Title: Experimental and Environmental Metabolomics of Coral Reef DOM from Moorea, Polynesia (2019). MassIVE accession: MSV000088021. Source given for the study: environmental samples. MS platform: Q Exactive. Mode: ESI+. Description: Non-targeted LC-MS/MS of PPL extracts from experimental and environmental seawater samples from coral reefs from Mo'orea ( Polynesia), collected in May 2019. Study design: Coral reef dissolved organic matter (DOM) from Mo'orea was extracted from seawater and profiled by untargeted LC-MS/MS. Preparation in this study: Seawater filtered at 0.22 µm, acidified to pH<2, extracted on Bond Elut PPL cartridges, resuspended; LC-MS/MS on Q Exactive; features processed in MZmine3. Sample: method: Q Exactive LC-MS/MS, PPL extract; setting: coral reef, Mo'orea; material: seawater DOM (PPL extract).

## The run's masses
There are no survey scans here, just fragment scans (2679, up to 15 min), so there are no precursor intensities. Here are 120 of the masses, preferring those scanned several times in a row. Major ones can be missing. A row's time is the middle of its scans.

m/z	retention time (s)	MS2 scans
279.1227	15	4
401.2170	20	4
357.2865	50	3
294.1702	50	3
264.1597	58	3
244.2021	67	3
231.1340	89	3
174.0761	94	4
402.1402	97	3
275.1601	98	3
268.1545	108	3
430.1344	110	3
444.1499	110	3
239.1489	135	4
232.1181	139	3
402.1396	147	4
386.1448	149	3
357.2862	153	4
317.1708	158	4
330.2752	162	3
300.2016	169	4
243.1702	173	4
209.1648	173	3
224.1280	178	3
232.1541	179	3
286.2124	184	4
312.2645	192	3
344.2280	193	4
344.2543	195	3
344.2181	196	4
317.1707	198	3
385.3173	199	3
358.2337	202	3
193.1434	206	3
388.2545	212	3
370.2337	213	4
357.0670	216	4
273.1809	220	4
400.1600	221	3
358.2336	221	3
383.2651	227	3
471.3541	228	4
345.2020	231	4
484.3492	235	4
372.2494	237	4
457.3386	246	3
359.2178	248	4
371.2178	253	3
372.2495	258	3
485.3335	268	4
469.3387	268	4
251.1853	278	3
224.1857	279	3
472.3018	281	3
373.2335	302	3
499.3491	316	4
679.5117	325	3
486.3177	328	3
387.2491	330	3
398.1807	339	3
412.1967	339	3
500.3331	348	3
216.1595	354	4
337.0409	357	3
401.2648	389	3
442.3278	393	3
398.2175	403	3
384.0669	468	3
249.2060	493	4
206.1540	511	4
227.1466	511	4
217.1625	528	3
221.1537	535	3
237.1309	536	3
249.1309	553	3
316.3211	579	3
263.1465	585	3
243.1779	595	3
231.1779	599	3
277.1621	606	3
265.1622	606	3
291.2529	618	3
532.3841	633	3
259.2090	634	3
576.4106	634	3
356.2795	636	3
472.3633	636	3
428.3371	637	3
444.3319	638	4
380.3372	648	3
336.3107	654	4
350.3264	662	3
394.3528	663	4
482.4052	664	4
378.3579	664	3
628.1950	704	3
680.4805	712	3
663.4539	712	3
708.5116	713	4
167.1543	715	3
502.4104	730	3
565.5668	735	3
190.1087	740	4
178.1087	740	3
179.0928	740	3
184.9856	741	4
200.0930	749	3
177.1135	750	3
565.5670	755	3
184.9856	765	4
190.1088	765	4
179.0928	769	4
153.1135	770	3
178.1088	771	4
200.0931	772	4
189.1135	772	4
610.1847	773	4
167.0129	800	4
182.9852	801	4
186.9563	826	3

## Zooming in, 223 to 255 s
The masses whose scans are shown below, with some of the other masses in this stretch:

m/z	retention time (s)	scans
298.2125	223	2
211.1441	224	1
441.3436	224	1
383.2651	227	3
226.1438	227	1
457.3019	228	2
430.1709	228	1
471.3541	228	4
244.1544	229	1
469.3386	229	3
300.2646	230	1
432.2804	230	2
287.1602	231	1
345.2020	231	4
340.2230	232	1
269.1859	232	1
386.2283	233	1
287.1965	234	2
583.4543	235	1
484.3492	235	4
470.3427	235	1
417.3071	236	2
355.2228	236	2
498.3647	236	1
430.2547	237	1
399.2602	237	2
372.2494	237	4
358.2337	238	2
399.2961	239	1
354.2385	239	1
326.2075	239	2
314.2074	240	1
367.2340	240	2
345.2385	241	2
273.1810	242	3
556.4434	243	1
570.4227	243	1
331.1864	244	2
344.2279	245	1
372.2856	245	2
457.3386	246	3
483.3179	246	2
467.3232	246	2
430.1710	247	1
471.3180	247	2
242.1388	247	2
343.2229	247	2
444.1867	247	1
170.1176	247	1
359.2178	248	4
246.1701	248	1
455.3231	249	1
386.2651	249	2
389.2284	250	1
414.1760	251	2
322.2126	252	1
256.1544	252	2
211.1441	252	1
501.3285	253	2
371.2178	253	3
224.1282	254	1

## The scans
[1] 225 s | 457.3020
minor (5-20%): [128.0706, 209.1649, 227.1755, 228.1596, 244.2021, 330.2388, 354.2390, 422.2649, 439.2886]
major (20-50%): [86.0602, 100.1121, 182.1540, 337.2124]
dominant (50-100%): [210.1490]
C22H41N4O6+; most likely C22H40N4O6 as [M+H]+. No structure assigned. Class: Carboxylic acids and derivatives.
Peak assignments:
- 86.0602 C4H8NO+
- 100.1121 C6H14N+
- 128.0706 C6H10NO2+
- 182.1540 C11H20NO+
- 209.1649 C12H21N2O+
- 210.1490 C12H20NO2+
- 227.1755 C12H23N2O2+
- 228.1596 C12H22NO3+
- 244.2021 C12H26N3O2+
- 330.2388 C16H32N3O4+
- 337.2124 C18H29N2O4+
- 354.2390 C18H32N3O4+
- 422.2649 C22H36N3O5+ (loss of H2O + NH3)
Structure candidates for C22H40N4O6 [M+H]+, most likely first:
- NC(=O)CCCCC(=O)NCCCCCCNC(=O)CCCCC(=O)NCCCC(=O)O (in silico), p=16%
- other, p=84%

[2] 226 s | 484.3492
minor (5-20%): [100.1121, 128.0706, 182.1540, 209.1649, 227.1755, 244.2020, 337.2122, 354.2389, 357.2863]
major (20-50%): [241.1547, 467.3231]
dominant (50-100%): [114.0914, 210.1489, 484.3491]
C24H46N5O5+; most likely C24H45N5O5 as [M+H]+. No structure assigned.
Peak assignments:
- 100.1121 C6H14N+
- 114.0914 C6H12NO+
- 128.0706 C6H10NO2+
- 182.1540 C11H20NO+
- 209.1649 C12H21N2O+
- 210.1489 C12H20NO2+
- 227.1755 C12H23N2O2+
- 241.1547 C12H21N2O3+
- 244.2020 C12H26N3O2+
- 337.2122 C18H29N2O4+
- 354.2389 C18H32N3O4+
- 357.2863 C18H37N4O3+
- 467.3231 C24H43N4O5+ (loss of NH3)
- 484.3491 precursor

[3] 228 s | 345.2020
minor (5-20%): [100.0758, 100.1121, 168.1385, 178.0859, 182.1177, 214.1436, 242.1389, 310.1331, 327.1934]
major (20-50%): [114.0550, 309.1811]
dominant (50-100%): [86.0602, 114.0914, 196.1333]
C16H29N2O6+; most likely C16H28N2O6 as [M+H]+. No structure assigned.
Peak assignments:
- 86.0602 C4H8NO+
- 100.0758 C5H10NO+
- 100.1121 C6H14N+
- 114.0550 C5H8NO2+
- 114.0914 C6H12NO+
- 168.1385 C10H18NO+
- 178.0859 C10H12NO2+
- 182.1177 C10H16NO2+
- 196.1333 C11H18NO2+
- 214.1436 C11H20NO3+
- 242.1389 C12H20NO4+
- 309.1811 C16H25N2O4+ (loss of 2 H2O)
Structure candidates for C16H28N2O6 [M+H]+, most likely first:
- O=C(O)CCCNC(=O)CCCCCCC(=O)NCCCC(=O)O, p=21%
- O=C(O)CCCC(=O)NCCCCCCNC(=O)CCCC(=O)O (in silico), p=8%
- other, p=71%

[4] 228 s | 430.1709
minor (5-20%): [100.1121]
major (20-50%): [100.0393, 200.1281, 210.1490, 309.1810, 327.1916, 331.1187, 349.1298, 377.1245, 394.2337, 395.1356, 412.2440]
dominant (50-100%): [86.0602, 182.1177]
The ion is C19H28NO10+.
Peak assignments:
- 182.1177 C10H16NO2+
- 200.1281 C10H18NO3+
- 210.1490 C12H20NO2+
- 331.1187 C18H19O6+

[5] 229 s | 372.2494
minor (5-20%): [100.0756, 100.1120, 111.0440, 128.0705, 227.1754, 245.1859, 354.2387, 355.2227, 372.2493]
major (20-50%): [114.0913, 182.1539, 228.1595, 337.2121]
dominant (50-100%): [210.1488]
The ion is C18H34N3O5+.
Peak assignments:
- 100.0756 C5H10NO+
- 100.1120 C6H14N+
- 111.0440 C6H7O2+
- 114.0913 C6H12NO+
- 128.0705 C6H10NO2+
- 182.1539 C11H20NO+
- 210.1488 C12H20NO2+
- 227.1754 C12H23N2O2+
- 228.1595 C12H22NO3+
- 245.1859 C12H25N2O3+
- 337.2121 C18H29N2O4+ (loss of H2O + NH3)
- 354.2387 C18H32N3O4+ (loss of H2O)
- 355.2227 C18H31N2O5+ (loss of NH3)
- 372.2493 precursor

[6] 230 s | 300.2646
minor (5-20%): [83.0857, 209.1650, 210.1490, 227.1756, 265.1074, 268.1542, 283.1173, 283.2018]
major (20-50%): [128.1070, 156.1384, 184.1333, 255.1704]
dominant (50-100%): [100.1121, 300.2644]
C16H34N3O2+; most likely C16H33N3O2 as [M+H]+. No structure assigned.
Peak assignments:
- 83.0857 C6H11+
- 100.1121 C6H14N+
- 128.1070 C7H14NO+
- 156.1384 C9H18NO+
- 184.1333 C10H18NO2+
- 227.1756 C12H23N2O2+ (loss of C4H11N)
- 300.2644 precursor
Structure candidates for C16H33N3O2 [M+H]+, most likely first:
- CCCCNC(=O)CCCCC(=O)NCCCCCCN (in silico), p=17%
- other, p=83%

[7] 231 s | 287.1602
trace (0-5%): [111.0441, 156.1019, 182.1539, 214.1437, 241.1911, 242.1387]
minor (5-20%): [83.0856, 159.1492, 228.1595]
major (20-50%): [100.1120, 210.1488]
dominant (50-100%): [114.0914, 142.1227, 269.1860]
C13H23N2O5+; most likely C13H22N2O5 as [M+H]+. No structure assigned.
Peak assignments:
- 83.0856 C6H11+
- 100.1120 C6H14N+
- 114.0914 C6H12NO+
- 142.1227 C8H16NO+
- 159.1492 C8H19N2O+
- 182.1539 C11H20NO+
- 210.1488 C12H20NO2+ (loss of CH3NO3)
- 228.1595 C12H22NO3+ (loss of CHNO2)
- 242.1387 C12H20NO4+ (loss of CH3NO)

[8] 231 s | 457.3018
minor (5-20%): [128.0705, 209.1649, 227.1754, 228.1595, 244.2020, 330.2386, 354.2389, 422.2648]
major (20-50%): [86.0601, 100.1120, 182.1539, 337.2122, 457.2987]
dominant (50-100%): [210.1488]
C22H41N4O6+; most likely C22H40N4O6 as [M+H]+. No structure assigned.
Peak assignments:
- 86.0601 C4H8NO+
- 100.1120 C6H14N+
- 128.0705 C6H10NO2+
- 182.1539 C11H20NO+
- 209.1649 C12H21N2O+
- 210.1488 C12H20NO2+
- 227.1754 C12H23N2O2+
- 228.1595 C12H22NO3+
- 244.2020 C12H26N3O2+
- 330.2386 C16H32N3O4+
- 337.2122 C18H29N2O4+
- 354.2389 C18H32N3O4+
- 422.2648 C22H36N3O5+ (loss of H2O + NH3)
- 457.2987 precursor
Structure candidates for C22H40N4O6 [M+H]+, most likely first:
- NC(=O)CCCCC(=O)NCCCCCCNC(=O)CCCCC(=O)NCCCC(=O)O (in silico), p=16%
- other, p=84%

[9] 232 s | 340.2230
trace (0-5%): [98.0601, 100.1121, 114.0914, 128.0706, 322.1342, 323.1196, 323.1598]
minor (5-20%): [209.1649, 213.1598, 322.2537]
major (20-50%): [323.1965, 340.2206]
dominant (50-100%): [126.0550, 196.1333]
The ion is C17H30N3O4+.
Peak assignments:
- 98.0601 C5H8NO+
- 126.0550 C6H8NO2+
- 128.0706 C6H10NO2+
- 196.1333 C11H18NO2+
- 209.1649 C12H21N2O+
- 213.1598 C11H21N2O2+
- 323.1965 C17H27N2O4+ (loss of NH3)
- 340.2206 precursor

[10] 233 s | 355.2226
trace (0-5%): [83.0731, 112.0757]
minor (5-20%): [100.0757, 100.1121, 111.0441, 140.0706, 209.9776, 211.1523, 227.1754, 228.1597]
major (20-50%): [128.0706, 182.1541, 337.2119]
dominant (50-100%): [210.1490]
The ion is C18H31N2O5+.
Peak assignments:
- 100.0757 C5H10NO+
- 100.1121 C6H14N+
- 111.0441 C6H7O2+
- 112.0757 C6H10NO+
- 128.0706 C6H10NO2+
- 140.0706 C7H10NO2+
- 182.1541 C11H20NO+
- 210.1490 C12H20NO2+
- 227.1754 C12H23N2O2+
- 228.1597 C12H22NO3+
- 337.2119 C18H29N2O4+ (loss of H2O)

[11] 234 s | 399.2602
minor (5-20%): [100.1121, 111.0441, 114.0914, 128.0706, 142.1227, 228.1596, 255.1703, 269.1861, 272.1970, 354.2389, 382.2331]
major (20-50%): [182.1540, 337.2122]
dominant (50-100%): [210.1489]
C19H35N4O5+; most likely C19H34N4O5 as [M+H]+. No structure assigned.
Peak assignments:
- 100.1121 C6H14N+
- 111.0441 C6H7O2+
- 114.0914 C6H12NO+
- 128.0706 C6H10NO2+
- 142.1227 C8H16NO+
- 182.1540 C11H20NO+
- 210.1489 C12H20NO2+
- 228.1596 C12H22NO3+
- 255.1703 C13H23N2O3+
- 269.1861 C14H25N2O3+
- 272.1970 C13H26N3O3+
- 337.2122 C18H29N2O4+ (loss of CH6N2O)
- 354.2389 C18H32N3O4+ (loss of CH3NO)
- 382.2331 C19H32N3O5+ (loss of NH3)

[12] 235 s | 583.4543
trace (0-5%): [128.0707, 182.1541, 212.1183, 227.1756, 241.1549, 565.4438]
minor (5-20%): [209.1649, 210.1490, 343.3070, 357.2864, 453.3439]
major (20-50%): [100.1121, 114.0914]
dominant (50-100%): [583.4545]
C30H59N6O5+; most likely C30H58N6O5 as [M+H]+. No structure assigned.
Peak assignments:
- 100.1121 C6H14N+
- 114.0914 C6H12NO+
- 128.0707 C6H10NO2+
- 182.1541 C11H20NO+
- 209.1649 C12H21N2O+
- 210.1490 C12H20NO2+
- 212.1183 C13H14N3+
- 227.1756 C12H23N2O2+
- 241.1549 C12H21N2O3+
- 343.3070 C18H39N4O2+
- 357.2864 C18H37N4O3+
- 453.3439 C24H45N4O4+
- 565.4438 C30H57N6O4+ (loss of H2O)
- 583.4545 precursor

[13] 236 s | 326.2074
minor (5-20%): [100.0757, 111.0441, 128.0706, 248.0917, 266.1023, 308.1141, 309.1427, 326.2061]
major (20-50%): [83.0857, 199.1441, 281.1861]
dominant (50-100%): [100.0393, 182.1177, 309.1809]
The ion is C16H28N3O4+. Class: Carboxylic acids and derivatives.
Peak assignments:
- 83.0857 C6H11+
- 100.0393 C4H6NO2+
- 100.0757 C5H10NO+
- 111.0441 C6H7O2+
- 128.0706 C6H10NO2+
- 182.1177 C10H16NO2+
- 199.1441 C10H19N2O2+
- 281.1861 C15H25N2O3+ (loss of CH3NO)
- 309.1809 C16H25N2O4+ (loss of NH3)
- 326.2061 precursor

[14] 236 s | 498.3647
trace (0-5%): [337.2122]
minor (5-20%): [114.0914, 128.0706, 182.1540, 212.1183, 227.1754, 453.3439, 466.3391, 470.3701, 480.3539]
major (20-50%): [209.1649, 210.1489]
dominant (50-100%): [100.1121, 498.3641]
C25H48N5O5+; most likely C25H47N5O5 as [M+H]+. No structure assigned.
Peak assignments:
- 100.1121 C6H14N+
- 114.0914 C6H12NO+
- 128.0706 C6H10NO2+
- 182.1540 C11H20NO+
- 209.1649 C12H21N2O+
- 210.1489 C12H20NO2+
- 212.1183 C13H14N3+
- 227.1754 C12H23N2O2+
- 337.2122 C18H29N2O4+
- 453.3439 C24H45N4O4+ (loss of CH3NO)
- 466.3391 C24H44N5O4+ (loss of CH4O)
- 470.3701 C24H48N5O4+ (loss of CO)
- 480.3539 C25H46N5O4+ (loss of H2O)
- 498.3641 precursor

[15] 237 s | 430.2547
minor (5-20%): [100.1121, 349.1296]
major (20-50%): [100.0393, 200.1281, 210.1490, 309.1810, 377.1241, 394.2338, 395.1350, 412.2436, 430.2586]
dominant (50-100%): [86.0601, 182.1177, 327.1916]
C20H36N3O7+; most likely C20H35N3O7 as [M+H]+. No structure assigned. Class: Carboxylic acids and derivatives.
Peak assignments:
- 86.0601 C4H8NO+
- 100.0393 C4H6NO2+
- 100.1121 C6H14N+
- 182.1177 C10H16NO2+
- 200.1281 C10H18NO3+
- 210.1490 C12H20NO2+
- 309.1810 C16H25N2O4+
- 327.1916 C16H27N2O5+
- 394.2338 C20H32N3O5+ (loss of 2 H2O)
- 412.2436 C20H34N3O6+ (loss of H2O)
- 430.2586 precursor
Structure candidates for C20H35N3O7 [M+H]+, most likely first:
- O=C(O)CCCNC(=O)CCCCC(=O)NCCCCCCNC(=O)CCC(=O)O (in silico), p=17%
- other, p=83%

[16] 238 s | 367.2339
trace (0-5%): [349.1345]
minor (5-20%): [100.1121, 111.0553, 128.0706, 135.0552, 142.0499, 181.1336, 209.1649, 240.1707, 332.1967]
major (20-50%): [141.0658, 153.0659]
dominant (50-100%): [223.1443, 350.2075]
C18H31N4O4+; most likely C18H30N4O4 as [M+H]+. No structure assigned.
Peak assignments:
- 100.1121 C6H14N+
- 111.0553 C5H7N2O+
- 128.0706 C6H10NO2+
- 135.0552 C7H7N2O+
- 141.0658 C6H9N2O2+
- 142.0499 C6H8NO3+
- 153.0659 C7H9N2O2+
- 181.1336 C10H17N2O+
- 209.1649 C12H21N2O+
- 223.1443 C12H19N2O2+
- 240.1707 C12H22N3O2+
- 332.1967 C18H26N3O3+ (loss of H2O + NH3)
- 350.2075 C18H28N3O4+ (loss of NH3)

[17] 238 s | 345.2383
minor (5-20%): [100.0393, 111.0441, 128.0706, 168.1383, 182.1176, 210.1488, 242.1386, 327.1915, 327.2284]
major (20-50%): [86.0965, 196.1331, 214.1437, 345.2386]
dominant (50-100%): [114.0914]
C17H33N2O5+; most likely C17H32N2O5 as [M+H]+. No structure assigned. Class: Fatty Acyls.
Peak assignments:
- 86.0965 C5H12N+
- 100.0393 C4H6NO2+
- 111.0441 C6H7O2+
- 114.0914 C6H12NO+
- 128.0706 C6H10NO2+
- 168.1383 C10H18NO+
- 182.1176 C10H16NO2+
- 196.1331 C11H18NO2+
- 210.1488 C12H20NO2+
- 214.1437 C11H20NO3+
- 242.1386 C12H20NO4+
- 327.2284 C17H31N2O4+ (loss of H2O)
- 345.2386 precursor

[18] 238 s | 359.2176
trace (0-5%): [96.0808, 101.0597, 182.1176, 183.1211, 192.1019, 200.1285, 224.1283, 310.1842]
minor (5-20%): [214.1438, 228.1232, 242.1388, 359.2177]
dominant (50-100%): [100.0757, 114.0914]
C17H31N2O6+; most likely C17H30N2O6 as [M+H]+. No structure assigned. Class: Carboxylic acids and derivatives.
Peak assignments:
- 100.0757 C5H10NO+
- 101.0597 C5H9O2+
- 114.0914 C6H12NO+
- 214.1438 C11H20NO3+
- 228.1232 C11H18NO4+
- 242.1388 C12H20NO4+
- 359.2177 precursor
Structure candidates for C17H30N2O6 [M+H]+, most likely first:
- O=C(O)CCCCCNC(=O)CCCCC(=O)NCCCCC(=O)O (in silico), p=15%
- other, p=85%

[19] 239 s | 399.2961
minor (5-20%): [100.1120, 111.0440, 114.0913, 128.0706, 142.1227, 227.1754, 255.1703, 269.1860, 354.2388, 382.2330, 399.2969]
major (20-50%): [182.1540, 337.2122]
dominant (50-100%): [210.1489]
C20H39N4O4+; most likely C20H38N4O4 as [M+H]+. No structure assigned.
Peak assignments:
- 100.1120 C6H14N+
- 111.0440 C6H7O2+
- 114.0913 C6H12NO+
- 128.0706 C6H10NO2+
- 142.1227 C8H16NO+
- 182.1540 C11H20NO+
- 210.1489 C12H20NO2+
- 227.1754 C12H23N2O2+
- 255.1703 C13H23N2O3+
- 269.1860 C14H25N2O3+
- 354.2388 C18H32N3O4+ (loss of C2H7N)
- 399.2969 precursor

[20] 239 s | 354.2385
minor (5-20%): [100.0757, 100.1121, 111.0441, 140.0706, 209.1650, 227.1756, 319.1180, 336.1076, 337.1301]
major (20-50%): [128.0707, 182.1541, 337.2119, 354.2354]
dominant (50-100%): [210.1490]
The ion is C18H32N3O4+.
Peak assignments:
- 100.0757 C5H10NO+
- 100.1121 C6H14N+
- 111.0441 C6H7O2+
- 128.0707 C6H10NO2+
- 140.0706 C7H10NO2+
- 182.1541 C11H20NO+
- 209.1650 C12H21N2O+
- 210.1490 C12H20NO2+
- 227.1756 C12H23N2O2+
- 337.2119 C18H29N2O4+ (loss of NH3)
- 354.2354 precursor

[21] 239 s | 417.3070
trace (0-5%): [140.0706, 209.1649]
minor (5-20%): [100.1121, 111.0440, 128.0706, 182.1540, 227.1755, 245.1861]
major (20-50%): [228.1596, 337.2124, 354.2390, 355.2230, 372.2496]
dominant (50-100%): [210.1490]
The ion is C20H41N4O5+. Another ion of the same compound would help confirm this.
Peak assignments:
- 100.1121 C6H14N+
- 111.0440 C6H7O2+
- 128.0706 C6H10NO2+
- 140.0706 C7H10NO2+
- 182.1540 C11H20NO+
- 209.1649 C12H21N2O+
- 210.1490 C12H20NO2+
- 227.1755 C12H23N2O2+
- 228.1596 C12H22NO3+
- 245.1861 C12H25N2O3+
- 354.2390 C18H32N3O4+
- 372.2496 C18H34N3O5+ (loss of C2H7N)

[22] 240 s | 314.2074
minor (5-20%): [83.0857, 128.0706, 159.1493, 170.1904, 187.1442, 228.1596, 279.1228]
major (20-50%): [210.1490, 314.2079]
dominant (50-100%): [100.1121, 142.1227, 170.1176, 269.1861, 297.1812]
The ion is C15H28N3O4+.
Peak assignments:
- 83.0857 C6H11+
- 100.1121 C6H14N+
- 128.0706 C6H10NO2+
- 142.1227 C8H16NO+
- 159.1493 C8H19N2O+
- 170.1176 C9H16NO2+
- 170.1904 C11H24N+
- 187.1442 C9H19N2O2+
- 210.1490 C12H20NO2+
- 228.1596 C12H22NO3+ (loss of C3H6N2O)
- 269.1861 C14H25N2O3+ (loss of CH3NO)
- 297.1812 C15H25N2O4+ (loss of NH3)
- 314.2079 precursor

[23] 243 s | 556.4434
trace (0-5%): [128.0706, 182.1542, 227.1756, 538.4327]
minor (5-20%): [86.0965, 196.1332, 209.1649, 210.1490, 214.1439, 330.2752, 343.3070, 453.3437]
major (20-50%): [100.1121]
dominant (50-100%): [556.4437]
C29H58N5O5+; most likely C29H57N5O5 as [M+H]+. No structure assigned.
Peak assignments:
- 86.0965 C5H12N+
- 100.1121 C6H14N+
- 128.0706 C6H10NO2+
- 182.1542 C11H20NO+
- 196.1332 C11H18NO2+
- 209.1649 C12H21N2O+
- 210.1490 C12H20NO2+
- 214.1439 C11H20NO3+
- 227.1756 C12H23N2O2+
- 330.2752 C17H36N3O3+
- 343.3070 C18H39N4O2+
- 453.3437 C24H45N4O4+
- 538.4327 C29H56N5O4+ (loss of H2O)
- 556.4437 precursor

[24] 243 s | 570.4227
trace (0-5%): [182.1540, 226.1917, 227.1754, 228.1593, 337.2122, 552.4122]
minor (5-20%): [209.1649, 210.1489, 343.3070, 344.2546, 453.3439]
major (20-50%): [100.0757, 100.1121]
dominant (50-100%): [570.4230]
C29H56N5O6+; most likely C29H55N5O6 as [M+H]+. No structure assigned.
Peak assignments:
- 100.0757 C5H10NO+
- 100.1121 C6H14N+
- 182.1540 C11H20NO+
- 209.1649 C12H21N2O+
- 210.1489 C12H20NO2+
- 226.1917 C12H24N3O+
- 227.1754 C12H23N2O2+
- 228.1593 C12H22NO3+
- 337.2122 C18H29N2O4+
- 343.3070 C18H39N4O2+
- 344.2546 C17H34N3O4+
- 453.3439 C24H45N4O4+
- 552.4122 C29H54N5O5+ (loss of H2O)
- 570.4230 precursor

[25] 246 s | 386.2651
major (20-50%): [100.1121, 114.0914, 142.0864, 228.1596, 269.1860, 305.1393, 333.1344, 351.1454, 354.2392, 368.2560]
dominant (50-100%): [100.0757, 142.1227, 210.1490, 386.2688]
Neutral losses: CH4O to 354.2392. Candidate ion formulas, none certain: C19H36N3O5+, score 0.88. If right, neutral C19H35N3O5, [M+H]+. Assuming C19H36N3O5+: fragment formulas: 354.2392 C18H32N3O4+, 269.1860 C14H25N2O3+, 228.1596 C12H22NO3+, 210.1490 C12H20NO2+, 142.1227 C8H16NO+, 142.0864 C7H12NO2+, 114.0914 C6H12NO+, 100.1121 C6H14N+, 100.0757 C5H10NO+. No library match.

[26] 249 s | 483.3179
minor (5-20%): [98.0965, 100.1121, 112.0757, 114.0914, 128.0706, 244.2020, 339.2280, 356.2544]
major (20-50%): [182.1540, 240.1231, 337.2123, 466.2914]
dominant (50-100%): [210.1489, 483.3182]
The ion is C24H43N4O6+.
Peak assignments:
- 98.0965 C6H12N+
- 100.1121 C6H14N+
- 112.0757 C6H10NO+
- 114.0914 C6H12NO+
- 128.0706 C6H10NO2+
- 182.1540 C11H20NO+
- 210.1489 C12H20NO2+
- 240.1231 C12H18NO4+
- 244.2020 C12H26N3O2+
- 337.2123 C18H29N2O4+
- 339.2280 C18H31N2O4+
- 356.2544 C18H34N3O4+
- 466.2914 C24H40N3O6+ (loss of NH3)
- 483.3182 precursor

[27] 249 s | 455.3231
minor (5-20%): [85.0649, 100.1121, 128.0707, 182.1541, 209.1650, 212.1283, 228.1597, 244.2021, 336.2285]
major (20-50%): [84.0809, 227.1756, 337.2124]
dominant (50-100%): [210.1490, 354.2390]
C23H43N4O5+; most likely C23H42N4O5 as [M+H]+. No structure assigned.
Peak assignments:
- 84.0809 C5H10N+
- 85.0649 C5H9O+
- 100.1121 C6H14N+
- 128.0707 C6H10NO2+
- 182.1541 C11H20NO+
- 209.1650 C12H21N2O+
- 210.1490 C12H20NO2+
- 212.1283 C11H18NO3+
- 227.1756 C12H23N2O2+
- 228.1597 C12H22NO3+
- 244.2021 C12H26N3O2+
- 336.2285 C18H30N3O3+
- 337.2124 C18H29N2O4+
- 354.2390 C18H32N3O4+

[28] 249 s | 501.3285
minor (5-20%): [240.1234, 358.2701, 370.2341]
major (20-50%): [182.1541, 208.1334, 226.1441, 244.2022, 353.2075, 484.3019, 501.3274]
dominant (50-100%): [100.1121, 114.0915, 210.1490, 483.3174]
C24H45N4O7+; most likely C24H44N4O7 as [M+H]+. No structure assigned.
Peak assignments:
- 100.1121 C6H14N+
- 114.0915 C6H12NO+
- 182.1541 C11H20NO+
- 208.1334 C12H18NO2+
- 210.1490 C12H20NO2+
- 226.1441 C12H20NO3+
- 240.1234 C12H18NO4+
- 244.2022 C12H26N3O2+
- 353.2075 C18H29N2O5+
- 358.2701 C18H36N3O4+
- 370.2341 C18H32N3O5+
- 483.3174 C24H43N4O6+ (loss of H2O)
- 484.3019 C24H42N3O7+ (loss of NH3)
- 501.3274 precursor

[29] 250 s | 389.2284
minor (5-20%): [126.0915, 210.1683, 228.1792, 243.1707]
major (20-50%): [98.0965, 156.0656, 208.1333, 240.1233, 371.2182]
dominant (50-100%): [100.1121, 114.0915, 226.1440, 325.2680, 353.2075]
Tentative composition C18H33N2O7+.
Peak assignments:
- 98.0965 C6H12N+
- 100.1121 C6H14N+
- 114.0915 C6H12NO+
- 126.0915 C7H12NO+
- 156.0656 C7H10NO3+
- 208.1333 C12H18NO2+
- 226.1440 C12H20NO3+
- 240.1233 C12H18NO4+
- 243.1707 C12H23N2O3+
- 353.2075 C18H29N2O5+ (loss of 2 H2O)
- 371.2182 C18H31N2O6+ (loss of H2O)
Structure candidates for C18H32N2O7 [M+H]+, most likely first:
- COC(C(=O)NC1CCC(O)CN(C)C1=O)C(O)C(O)C(O)C=CC(C)C, p=29%
- COC(C(=O)NC1CCC(O)CN=C1O)C(O)C(O)C(O)C=CC(C)(C)C, p=12%
- other, p=59%

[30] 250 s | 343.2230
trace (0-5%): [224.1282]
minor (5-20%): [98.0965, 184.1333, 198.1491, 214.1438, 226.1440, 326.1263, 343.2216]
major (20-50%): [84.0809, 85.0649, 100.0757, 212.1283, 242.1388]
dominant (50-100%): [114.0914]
C17H31N2O5+; most likely C17H30N2O5 as [M+H]+. No structure assigned.
Peak assignments:
- 84.0809 C5H10N+
- 85.0649 C5H9O+
- 98.0965 C6H12N+
- 100.0757 C5H10NO+
- 114.0914 C6H12NO+
- 184.1333 C10H18NO2+
- 198.1491 C11H20NO2+
- 212.1283 C11H18NO3+
- 214.1438 C11H20NO3+
- 224.1282 C12H18NO3+
- 226.1440 C12H20NO3+
- 242.1388 C12H20NO4+
- 343.2216 precursor

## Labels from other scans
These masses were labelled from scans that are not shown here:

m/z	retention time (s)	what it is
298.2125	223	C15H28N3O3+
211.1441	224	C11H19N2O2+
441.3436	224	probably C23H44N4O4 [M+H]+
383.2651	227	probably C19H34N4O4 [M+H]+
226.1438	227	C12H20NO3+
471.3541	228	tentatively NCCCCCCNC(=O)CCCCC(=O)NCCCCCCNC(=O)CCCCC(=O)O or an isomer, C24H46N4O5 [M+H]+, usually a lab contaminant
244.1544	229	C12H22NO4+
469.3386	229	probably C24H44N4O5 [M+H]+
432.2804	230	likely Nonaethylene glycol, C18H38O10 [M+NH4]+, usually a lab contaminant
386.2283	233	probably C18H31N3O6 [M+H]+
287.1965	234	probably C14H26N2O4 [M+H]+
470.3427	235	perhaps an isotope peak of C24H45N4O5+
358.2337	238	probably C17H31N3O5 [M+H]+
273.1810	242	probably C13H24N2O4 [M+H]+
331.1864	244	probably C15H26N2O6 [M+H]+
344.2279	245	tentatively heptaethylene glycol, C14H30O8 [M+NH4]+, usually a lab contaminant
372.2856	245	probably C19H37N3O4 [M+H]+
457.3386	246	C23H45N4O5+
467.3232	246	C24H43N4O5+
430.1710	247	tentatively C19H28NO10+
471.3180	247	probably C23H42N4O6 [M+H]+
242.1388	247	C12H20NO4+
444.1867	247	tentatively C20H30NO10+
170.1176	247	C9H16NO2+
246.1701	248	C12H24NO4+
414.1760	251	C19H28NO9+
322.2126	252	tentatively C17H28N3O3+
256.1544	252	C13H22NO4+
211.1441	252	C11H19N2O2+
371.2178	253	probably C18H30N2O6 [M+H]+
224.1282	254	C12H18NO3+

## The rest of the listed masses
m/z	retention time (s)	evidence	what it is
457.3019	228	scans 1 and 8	probably C22H40N4O6 [M+H]+
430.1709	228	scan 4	C19H28NO10+
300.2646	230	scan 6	probably C16H33N3O2 [M+H]+
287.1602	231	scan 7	probably C13H22N2O5 [M+H]+
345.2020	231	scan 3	probably C16H28N2O6 [M+H]+
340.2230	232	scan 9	C17H30N3O4+
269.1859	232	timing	probably [M+H-H2O]+ of the molecule that gives 287.1965 (C14H26N2O4)
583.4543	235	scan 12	probably C30H58N6O5 [M+H]+
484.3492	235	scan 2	probably C24H45N5O5 [M+H]+
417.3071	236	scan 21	probably C20H41N4O5+
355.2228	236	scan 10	C18H31N2O5+
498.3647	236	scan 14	probably C25H47N5O5 [M+H]+
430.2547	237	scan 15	probably C20H35N3O7 [M+H]+
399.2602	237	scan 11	probably C19H34N4O5 [M+H]+
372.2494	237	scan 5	C18H34N3O5+
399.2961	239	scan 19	probably C20H38N4O4 [M+H]+
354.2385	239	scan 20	C18H32N3O4+
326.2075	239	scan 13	C16H28N3O4+
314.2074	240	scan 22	C15H28N3O4+
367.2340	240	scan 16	probably C18H30N4O4 [M+H]+
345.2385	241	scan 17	probably C17H32N2O5 [M+H]+
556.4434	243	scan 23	probably C29H57N5O5 [M+H]+
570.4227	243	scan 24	probably C29H55N5O6 [M+H]+
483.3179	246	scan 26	C24H43N4O6+
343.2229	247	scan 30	probably C17H30N2O5 [M+H]+
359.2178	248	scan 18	probably C17H30N2O6 [M+H]+
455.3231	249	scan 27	probably C23H42N4O5 [M+H]+
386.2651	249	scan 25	unknown
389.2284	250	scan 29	tentatively C18H33N2O7+
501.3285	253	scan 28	probably C24H44N4O7 [M+H]+

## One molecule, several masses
- At 234 s, 2 masses probably come from one molecule, C14H26N2O4: 287.1965 [M+H]+ and 269.1859 [M+H-H2O]+.